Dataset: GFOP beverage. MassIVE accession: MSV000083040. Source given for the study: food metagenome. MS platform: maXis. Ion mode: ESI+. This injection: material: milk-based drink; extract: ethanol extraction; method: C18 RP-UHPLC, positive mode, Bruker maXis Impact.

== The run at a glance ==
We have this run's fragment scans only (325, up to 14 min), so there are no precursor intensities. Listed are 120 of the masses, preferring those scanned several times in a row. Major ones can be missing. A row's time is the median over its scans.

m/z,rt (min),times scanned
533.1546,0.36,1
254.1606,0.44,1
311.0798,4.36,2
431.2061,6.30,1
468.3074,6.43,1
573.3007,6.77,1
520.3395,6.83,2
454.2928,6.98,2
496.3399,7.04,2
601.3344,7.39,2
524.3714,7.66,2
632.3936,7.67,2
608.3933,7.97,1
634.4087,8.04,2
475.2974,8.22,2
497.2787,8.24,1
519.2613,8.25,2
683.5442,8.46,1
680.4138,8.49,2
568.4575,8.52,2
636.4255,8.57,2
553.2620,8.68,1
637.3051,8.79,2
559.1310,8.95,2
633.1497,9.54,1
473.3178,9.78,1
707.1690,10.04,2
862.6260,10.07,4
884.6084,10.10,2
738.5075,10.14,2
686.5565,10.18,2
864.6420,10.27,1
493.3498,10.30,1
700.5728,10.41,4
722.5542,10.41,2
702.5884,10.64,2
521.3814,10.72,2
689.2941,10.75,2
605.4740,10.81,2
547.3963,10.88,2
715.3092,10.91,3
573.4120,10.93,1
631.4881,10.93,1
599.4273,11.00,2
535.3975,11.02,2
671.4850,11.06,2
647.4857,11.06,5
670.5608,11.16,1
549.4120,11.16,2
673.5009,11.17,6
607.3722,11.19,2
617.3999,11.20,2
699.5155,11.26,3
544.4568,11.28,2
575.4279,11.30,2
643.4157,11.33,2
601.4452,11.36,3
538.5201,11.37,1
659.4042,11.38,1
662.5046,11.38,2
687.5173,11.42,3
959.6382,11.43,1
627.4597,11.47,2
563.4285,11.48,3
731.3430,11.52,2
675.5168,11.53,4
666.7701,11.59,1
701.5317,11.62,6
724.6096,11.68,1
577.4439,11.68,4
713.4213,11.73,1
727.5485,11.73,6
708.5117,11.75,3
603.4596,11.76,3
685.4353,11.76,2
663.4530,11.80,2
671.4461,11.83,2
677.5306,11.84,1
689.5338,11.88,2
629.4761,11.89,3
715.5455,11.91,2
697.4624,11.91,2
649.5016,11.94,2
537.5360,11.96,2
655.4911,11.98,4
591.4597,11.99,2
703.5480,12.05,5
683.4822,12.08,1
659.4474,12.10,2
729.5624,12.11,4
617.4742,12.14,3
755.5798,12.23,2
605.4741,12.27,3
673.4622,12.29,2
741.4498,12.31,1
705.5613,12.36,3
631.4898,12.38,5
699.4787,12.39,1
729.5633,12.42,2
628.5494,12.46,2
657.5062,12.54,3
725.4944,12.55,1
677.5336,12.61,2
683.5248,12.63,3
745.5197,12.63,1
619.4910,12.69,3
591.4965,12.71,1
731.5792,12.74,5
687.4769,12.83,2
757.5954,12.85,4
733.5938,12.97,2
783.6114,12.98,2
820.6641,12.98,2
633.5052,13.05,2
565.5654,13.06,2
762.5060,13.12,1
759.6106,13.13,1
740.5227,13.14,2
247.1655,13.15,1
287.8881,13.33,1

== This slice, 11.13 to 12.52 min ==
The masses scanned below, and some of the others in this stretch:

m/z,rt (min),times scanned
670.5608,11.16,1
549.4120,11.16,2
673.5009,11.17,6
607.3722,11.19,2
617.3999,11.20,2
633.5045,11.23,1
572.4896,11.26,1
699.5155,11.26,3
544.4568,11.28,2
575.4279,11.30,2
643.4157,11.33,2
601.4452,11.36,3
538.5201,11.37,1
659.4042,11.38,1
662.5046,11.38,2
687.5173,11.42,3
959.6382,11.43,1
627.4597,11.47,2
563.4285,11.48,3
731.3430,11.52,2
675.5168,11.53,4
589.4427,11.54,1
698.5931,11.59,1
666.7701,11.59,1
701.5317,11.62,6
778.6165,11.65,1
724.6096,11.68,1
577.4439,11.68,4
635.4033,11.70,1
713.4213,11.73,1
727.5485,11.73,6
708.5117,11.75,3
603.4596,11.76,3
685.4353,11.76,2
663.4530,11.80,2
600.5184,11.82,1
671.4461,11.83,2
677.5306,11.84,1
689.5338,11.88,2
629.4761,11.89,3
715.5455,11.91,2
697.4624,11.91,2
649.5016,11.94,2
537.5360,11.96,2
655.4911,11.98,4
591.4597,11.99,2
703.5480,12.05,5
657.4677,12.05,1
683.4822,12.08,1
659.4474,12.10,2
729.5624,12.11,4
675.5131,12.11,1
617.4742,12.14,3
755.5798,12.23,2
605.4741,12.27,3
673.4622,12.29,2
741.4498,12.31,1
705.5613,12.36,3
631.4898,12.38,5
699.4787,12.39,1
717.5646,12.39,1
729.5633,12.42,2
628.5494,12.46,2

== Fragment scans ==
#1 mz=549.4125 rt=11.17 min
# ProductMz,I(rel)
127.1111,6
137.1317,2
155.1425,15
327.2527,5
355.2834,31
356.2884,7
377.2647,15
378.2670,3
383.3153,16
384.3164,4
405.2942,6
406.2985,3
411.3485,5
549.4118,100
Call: Ion C31H58NaO6+, likely [M+Na]+ of C31H58O6; structure open. Estimated probability 0.98.
Peaks: 549.4118 precursor; 405.2942 C23H42NaO4+; 383.3153 C23H43O4+; 377.2647 C21H38NaO4+; 355.2834 C21H39O4+; 327.2527 C19H35O4+; 155.1425 C10H19O+; 137.1317 C10H17+; 127.1111 C8H15O+

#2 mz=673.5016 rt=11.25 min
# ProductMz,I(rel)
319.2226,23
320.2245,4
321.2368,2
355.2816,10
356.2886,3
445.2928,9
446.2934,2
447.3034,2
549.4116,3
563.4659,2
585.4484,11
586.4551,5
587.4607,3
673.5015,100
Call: Tentative composition C39H70NaO7+.
Peaks: 673.5015 precursor; 587.4607 C35H64NaO5+ loss of C4H6O2; 563.4659 C35H63O5+; 445.2928 C25H42NaO5+; 319.2226 C18H32NaO3+

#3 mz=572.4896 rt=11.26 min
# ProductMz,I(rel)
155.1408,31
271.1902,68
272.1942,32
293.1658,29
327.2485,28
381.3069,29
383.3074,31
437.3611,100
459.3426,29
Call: Tentative composition C33H66NO6+. Some main peaks are unassigned, so the spectrum may be mixed.

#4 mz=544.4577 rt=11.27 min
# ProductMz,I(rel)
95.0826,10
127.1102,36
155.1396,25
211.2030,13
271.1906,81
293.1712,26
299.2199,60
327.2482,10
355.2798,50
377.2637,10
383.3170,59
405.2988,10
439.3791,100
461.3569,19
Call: Tentative composition C31H62NO6+. A better scan would help confirm this.

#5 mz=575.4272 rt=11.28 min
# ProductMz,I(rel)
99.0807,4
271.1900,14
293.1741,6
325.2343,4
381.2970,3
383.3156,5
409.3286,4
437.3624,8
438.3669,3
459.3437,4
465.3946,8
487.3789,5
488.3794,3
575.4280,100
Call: Ion C33H60NaO6+, likely [M+Na]+ of C33H60O6; structure open. Estimated probability 0.97.
Peaks: 575.4280 precursor; 487.3789 C31H51O4+; 465.3946 C29H53O4+; 459.3437 C27H48NaO4+; 437.3624 C27H49O4+; 383.3156 C23H43O4+; 293.1741 C17H25O4+; 271.1900 C15H27O4+; 99.0807 C6H11O+

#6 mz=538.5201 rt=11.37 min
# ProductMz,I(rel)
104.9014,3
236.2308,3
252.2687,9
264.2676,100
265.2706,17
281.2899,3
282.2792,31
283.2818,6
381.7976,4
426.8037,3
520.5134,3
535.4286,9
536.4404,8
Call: Cer 18:1;O2/16:0, C34H67NO3, [M+H]+; ceramide by its class-specific fragments.
Peaks: 282.2792 C18H36NO+; 264.2676 C18H34N+; 252.2687 C17H34N+

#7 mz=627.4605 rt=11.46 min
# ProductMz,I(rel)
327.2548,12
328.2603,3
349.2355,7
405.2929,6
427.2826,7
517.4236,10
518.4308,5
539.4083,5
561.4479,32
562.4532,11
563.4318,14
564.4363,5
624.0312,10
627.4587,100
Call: Ion C37H64NaO6+, likely [M+Na]+ of C37H64O6; structure open. Estimated probability 0.95. Likely class: Glycerolipids.
Peaks: 627.4587 precursor; 563.4318 C34H59O6+ loss of C3H5Na; 427.2826 C25H40NaO4+

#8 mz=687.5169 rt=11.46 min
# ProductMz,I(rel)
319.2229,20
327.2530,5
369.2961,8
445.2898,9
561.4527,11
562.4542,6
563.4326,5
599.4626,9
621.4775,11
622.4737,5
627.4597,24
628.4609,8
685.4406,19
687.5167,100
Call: Tentative composition C40H72NaO7+.
Peaks: 687.5167 precursor; 627.4597 C37H64NaO6+ loss of C3H8O; 445.2898 C25H42NaO5+; 369.2961 C20H42NaO4+; 327.2530 C19H35O4+; 319.2229 C18H32NaO3+

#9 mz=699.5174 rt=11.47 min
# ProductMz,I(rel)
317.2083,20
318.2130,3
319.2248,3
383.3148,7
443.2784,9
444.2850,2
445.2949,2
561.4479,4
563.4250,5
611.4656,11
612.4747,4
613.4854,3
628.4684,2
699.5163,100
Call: Tentative composition C41H72NaO7+. Estimated probability 0.69.
Peaks: 699.5163 precursor; 612.4747 C39H64O5+•; 563.4250 C32H60NaO6+; 445.2949 C27H41O5+; 444.2850 C25H41NaO5+•; 383.3148 C23H43O4+

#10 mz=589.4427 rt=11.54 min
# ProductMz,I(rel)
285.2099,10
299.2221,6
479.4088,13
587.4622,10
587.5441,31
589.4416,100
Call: Tentative composition C34H62NaO6+.

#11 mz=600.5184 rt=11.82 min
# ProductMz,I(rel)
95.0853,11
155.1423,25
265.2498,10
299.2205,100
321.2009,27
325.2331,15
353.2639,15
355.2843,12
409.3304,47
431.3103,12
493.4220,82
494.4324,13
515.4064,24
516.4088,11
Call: Ion C35H70NO6+, likely [M+NH4]+ of C35H66O6; structure open. Some main peaks are unassigned, so the spectrum may be mixed.

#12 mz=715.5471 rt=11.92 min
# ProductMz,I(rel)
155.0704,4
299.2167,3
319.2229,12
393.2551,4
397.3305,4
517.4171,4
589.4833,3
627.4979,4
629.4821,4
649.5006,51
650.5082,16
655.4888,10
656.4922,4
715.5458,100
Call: Tentative composition C42H76NaO7+. Estimated probability 0.59.
Peaks: 715.5458 precursor; 655.4888 C39H68NaO6+ loss of C3H8O; 627.4979 C40H67O5+; 589.4833 C37H65O5+; 397.3305 C24H45O4+; 319.2229 C18H32NaO3+; 299.2167 C15H32NaO4+; 155.0704 C8H11O3+

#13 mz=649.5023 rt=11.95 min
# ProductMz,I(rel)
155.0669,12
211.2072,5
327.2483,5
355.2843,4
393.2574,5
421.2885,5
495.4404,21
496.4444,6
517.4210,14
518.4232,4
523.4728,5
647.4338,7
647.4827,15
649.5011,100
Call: Tentative composition C37H70NaO7+.
Peaks: 649.5011 precursor; 523.4728 C33H63O4+; 517.4210 C31H58NaO4+; 495.4404 C31H59O4+; 421.2885 C23H42NaO5+; 393.2574 C21H38NaO5+; 355.2843 C21H39O4+; 327.2483 C17H36NaO4+; 155.0669 C6H12NaO3+

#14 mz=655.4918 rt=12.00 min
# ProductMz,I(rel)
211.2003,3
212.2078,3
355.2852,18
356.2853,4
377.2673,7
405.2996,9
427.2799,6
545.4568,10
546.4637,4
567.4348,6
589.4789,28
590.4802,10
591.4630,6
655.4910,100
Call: Ion C39H68NaO6+, likely [M+Na]+ of C39H68O6; structure open. Estimated probability 0.82. Likely class: Glycerolipids.
Peaks: 655.4910 precursor; 591.4630 C36H63O6+ loss of C3H5Na; 567.4348 C35H60NaO4+ loss of C4H8O2; 546.4637 C35H62O4+•; 545.4568 C35H61O4+; 427.2799 C25H40NaO4+; 405.2996 C25H41O4+; 377.2673 C23H37O4+

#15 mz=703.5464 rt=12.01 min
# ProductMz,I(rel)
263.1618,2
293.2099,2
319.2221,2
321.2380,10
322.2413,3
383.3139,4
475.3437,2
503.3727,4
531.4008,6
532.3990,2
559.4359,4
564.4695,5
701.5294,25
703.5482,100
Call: Tentative composition C41H76NaO7+.

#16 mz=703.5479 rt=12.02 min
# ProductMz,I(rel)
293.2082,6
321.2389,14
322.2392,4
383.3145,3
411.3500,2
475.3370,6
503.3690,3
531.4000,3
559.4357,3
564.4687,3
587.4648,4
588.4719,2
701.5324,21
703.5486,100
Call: Tentative composition C41H76NaO7+. Estimated probability 0.68.
Peaks: 703.5486 precursor; 587.4648 C35H64NaO5+; 531.4000 C31H56NaO5+; 503.3690 C29H52NaO5+; 475.3370 C27H48NaO5+; 383.3145 C23H43O4+; 321.2389 C18H34NaO3+; 293.2082 C16H30NaO3+
Structure candidates for C41H76O7 [M+Na]+, most likely first: 13% CCCCCCC(O)CC=CCCCCCCCC(=O)OCCOC(C)COC(=O)CCCCCCCC=CCC(O)CCCCCC; 7% CCCCCCC(O)CC=CCCCCCCCC(=O)OCC(C)(CO)COC(=O)CCCCCCCC=CCC(O)CCCCCC (in silico); 80% other

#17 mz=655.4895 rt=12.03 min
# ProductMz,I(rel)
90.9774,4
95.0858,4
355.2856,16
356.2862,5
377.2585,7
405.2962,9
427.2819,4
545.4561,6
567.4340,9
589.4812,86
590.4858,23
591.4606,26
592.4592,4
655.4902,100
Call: Ion C39H68NaO6+, likely [M+Na]+ of C39H68O6; structure open. Estimated probability 0.82.
Peaks: 655.4902 precursor; 567.4340 C35H60NaO4+ loss of C4H8O2; 545.4561 C35H61O4+; 427.2819 C25H40NaO4+; 95.0858 C7H11+

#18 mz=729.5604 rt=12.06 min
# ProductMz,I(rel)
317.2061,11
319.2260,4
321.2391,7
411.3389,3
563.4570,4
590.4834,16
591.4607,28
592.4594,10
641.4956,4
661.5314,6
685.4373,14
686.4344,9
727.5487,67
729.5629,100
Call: Tentative composition C43H78NaO7+. A better scan would help confirm this.

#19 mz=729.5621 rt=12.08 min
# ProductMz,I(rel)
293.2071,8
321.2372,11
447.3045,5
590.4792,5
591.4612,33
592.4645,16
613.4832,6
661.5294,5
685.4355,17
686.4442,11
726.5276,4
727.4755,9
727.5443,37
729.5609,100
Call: Tentative composition C43H78NaO7+. A better scan would help confirm this.

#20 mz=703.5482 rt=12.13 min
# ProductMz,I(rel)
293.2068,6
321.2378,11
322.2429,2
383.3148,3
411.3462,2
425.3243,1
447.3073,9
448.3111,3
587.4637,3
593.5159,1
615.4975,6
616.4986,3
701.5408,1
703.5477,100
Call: Tentative composition C41H76NaO7+.
Peaks: 615.4975 C39H67O5+; 587.4637 C35H64NaO5+; 447.3073 C25H44NaO5+; 411.3462 C25H47O4+; 383.3148 C23H43O4+; 321.2378 C18H34NaO3+; 293.2068 C16H30NaO3+

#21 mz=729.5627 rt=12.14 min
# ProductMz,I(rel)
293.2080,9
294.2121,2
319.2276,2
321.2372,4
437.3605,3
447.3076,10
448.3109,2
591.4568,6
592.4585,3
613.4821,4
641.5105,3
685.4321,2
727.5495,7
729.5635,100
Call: Tentative composition C43H78NaO7+.
Peaks: 729.5635 precursor; 321.2372 C18H34NaO3+; 293.2080 C16H30NaO3+

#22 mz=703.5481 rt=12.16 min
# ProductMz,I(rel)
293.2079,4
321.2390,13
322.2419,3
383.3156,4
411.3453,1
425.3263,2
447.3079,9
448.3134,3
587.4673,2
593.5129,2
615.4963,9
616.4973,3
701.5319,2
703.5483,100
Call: Tentative composition C41H76NaO7+.
Peaks: 703.5483 precursor; 447.3079 C25H44NaO5+; 425.3263 C25H45O5+; 383.3156 C23H43O4+; 321.2390 C18H34NaO3+; 293.2079 C16H30NaO3+

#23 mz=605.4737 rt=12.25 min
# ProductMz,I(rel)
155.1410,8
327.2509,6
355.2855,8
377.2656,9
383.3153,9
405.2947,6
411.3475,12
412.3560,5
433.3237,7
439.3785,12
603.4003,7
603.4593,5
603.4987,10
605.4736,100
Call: Tentative composition C35H66NaO6+.
Peaks: 605.4736 precursor; 439.3785 C27H51O4+; 411.3475 C25H47O4+; 405.2947 C23H42NaO4+; 383.3153 C23H43O4+; 377.2656 C21H38NaO4+

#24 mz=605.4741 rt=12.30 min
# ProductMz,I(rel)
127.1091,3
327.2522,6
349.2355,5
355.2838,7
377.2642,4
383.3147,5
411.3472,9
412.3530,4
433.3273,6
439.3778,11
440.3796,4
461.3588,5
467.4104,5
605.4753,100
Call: Tentative composition C35H66NaO6+.
Peaks: 605.4753 precursor; 467.4104 C29H55O4+; 461.3588 C27H50NaO4+; 439.3778 C27H51O4+; 433.3273 C25H46NaO4+; 411.3472 C25H47O4+; 383.3147 C23H43O4+; 377.2642 C21H38NaO4+; 355.2838 C21H39O4+; 349.2355 C19H34NaO4+; 327.2522 C19H35O4+

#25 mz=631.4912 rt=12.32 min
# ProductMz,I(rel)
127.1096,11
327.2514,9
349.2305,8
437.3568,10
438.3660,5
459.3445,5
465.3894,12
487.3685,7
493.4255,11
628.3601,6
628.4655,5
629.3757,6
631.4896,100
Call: Tentative composition C37H68NaO6+.
Peaks: 631.4896 precursor; 493.4255 C31H57O4+; 459.3445 C27H48NaO4+; 437.3568 C25H50NaO4+; 327.2514 C19H35O4+

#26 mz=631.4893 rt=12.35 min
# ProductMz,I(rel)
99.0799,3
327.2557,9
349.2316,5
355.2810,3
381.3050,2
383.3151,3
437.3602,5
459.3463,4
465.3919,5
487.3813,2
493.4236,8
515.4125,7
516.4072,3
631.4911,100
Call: Ion formula C37H68NaO6+; adduct and structure open. Estimated probability 0.98.
Peaks: 631.4911 precursor; 383.3151 C23H43O4+; 349.2316 C19H34NaO4+; 99.0799 C6H11O+

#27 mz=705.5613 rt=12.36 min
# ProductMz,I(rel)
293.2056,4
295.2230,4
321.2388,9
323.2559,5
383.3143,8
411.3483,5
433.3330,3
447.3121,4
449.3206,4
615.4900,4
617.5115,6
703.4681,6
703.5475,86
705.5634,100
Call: Tentative composition C41H78NaO7+. A better scan would help confirm this.

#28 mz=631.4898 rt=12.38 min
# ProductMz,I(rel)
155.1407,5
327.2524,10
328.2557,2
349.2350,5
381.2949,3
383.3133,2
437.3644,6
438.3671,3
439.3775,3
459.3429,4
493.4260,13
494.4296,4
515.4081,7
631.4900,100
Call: Tentative composition C37H68NaO6+.
Peaks: 631.4900 precursor; 515.4081 C31H56NaO4+; 493.4260 C31H57O4+; 459.3429 C27H48NaO4+; 439.3775 C27H51O4+; 381.2949 C21H42NaO4+; 327.2524 C19H35O4+

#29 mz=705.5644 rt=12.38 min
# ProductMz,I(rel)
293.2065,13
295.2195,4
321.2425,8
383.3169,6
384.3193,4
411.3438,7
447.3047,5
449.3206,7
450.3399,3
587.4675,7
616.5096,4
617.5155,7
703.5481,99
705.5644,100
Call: Tentative composition C41H78NaO7+. A better scan would help confirm this.

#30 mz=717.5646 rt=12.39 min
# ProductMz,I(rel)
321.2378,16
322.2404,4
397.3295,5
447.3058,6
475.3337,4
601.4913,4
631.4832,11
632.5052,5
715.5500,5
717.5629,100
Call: Ranked ion formulas (unconfirmed): C39H77N2O9+ 0.19.

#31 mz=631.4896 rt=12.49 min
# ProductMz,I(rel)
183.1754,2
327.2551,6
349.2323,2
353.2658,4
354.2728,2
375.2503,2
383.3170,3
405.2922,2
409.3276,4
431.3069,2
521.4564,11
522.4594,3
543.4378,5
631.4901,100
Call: Ion C37H68NaO6+, likely [M+Na]+ of C37H68O6; structure open. Estimated probability 0.98.
Peaks: 631.4901 precursor; 521.4564 C33H61O4+; 375.2503 C21H36NaO4+; 349.2323 C19H34NaO4+

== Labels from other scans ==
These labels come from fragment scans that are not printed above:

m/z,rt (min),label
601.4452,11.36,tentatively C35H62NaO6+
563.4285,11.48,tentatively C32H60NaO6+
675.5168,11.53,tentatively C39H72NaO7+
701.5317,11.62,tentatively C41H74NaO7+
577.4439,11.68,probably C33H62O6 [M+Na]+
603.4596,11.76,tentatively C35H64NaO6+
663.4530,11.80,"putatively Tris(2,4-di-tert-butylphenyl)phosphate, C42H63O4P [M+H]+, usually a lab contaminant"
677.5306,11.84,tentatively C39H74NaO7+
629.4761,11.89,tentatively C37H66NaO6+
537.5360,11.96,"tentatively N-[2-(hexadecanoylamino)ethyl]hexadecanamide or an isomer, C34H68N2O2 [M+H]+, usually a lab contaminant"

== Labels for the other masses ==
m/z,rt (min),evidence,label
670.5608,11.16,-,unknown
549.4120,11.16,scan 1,probably C31H58O6 [M+Na]+
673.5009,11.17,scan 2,tentatively C39H70NaO7+
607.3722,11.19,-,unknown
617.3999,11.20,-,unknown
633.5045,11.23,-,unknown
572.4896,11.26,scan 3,tentatively C33H66NO6+ (the spectrum may be mixed)
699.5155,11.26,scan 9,tentatively C41H72NaO7+
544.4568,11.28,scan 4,tentatively C31H62NO6+
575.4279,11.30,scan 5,probably C33H60O6 [M+Na]+
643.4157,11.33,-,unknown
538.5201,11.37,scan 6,"Cer 18:1;O2/16:0, C34H67NO3 [M+H]+"
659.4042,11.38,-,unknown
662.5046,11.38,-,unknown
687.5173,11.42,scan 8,tentatively C40H72NaO7+
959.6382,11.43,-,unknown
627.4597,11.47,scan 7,probably C37H64O6 [M+Na]+
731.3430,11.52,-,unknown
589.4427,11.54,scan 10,tentatively C34H62NaO6+
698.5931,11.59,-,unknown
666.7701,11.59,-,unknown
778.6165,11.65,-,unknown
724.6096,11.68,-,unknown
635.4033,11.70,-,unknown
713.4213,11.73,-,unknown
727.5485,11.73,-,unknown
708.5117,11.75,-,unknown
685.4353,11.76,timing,"probably [M+Na]+ of the molecule that gives 663.4530 (putatively Tris(2,4-di-tert-butylphenyl)phosphate), usually a lab contaminant"
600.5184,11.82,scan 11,probably C35H66O6 [M+NH4]+ (the spectrum may be mixed)
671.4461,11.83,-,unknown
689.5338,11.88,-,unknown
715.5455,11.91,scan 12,tentatively C42H76NaO7+
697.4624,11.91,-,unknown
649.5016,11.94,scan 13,tentatively C37H70NaO7+
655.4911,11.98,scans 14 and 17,probably C39H68O6 [M+Na]+
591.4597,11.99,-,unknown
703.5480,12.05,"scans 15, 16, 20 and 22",tentatively C41H76NaO7+
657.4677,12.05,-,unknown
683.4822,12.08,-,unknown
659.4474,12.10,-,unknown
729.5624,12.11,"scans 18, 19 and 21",tentatively C43H78NaO7+
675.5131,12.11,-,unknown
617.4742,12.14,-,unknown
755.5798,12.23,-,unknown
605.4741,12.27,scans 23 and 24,tentatively C35H66NaO6+
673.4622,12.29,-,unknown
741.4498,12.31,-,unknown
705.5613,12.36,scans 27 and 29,tentatively C41H78NaO7+
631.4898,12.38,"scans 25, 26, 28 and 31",probably C37H68O6 [M+Na]+
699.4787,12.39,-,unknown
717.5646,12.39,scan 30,unknown
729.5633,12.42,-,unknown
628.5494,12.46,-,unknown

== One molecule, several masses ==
- At 11.80 min, 2 masses probably come from one molecule, putatively Tris(2,4-di-tert-butylphenyl)phosphate (C42H63O4P), usually a lab contaminant: 663.4530 [M+H]+ and 685.4353 [M+Na]+.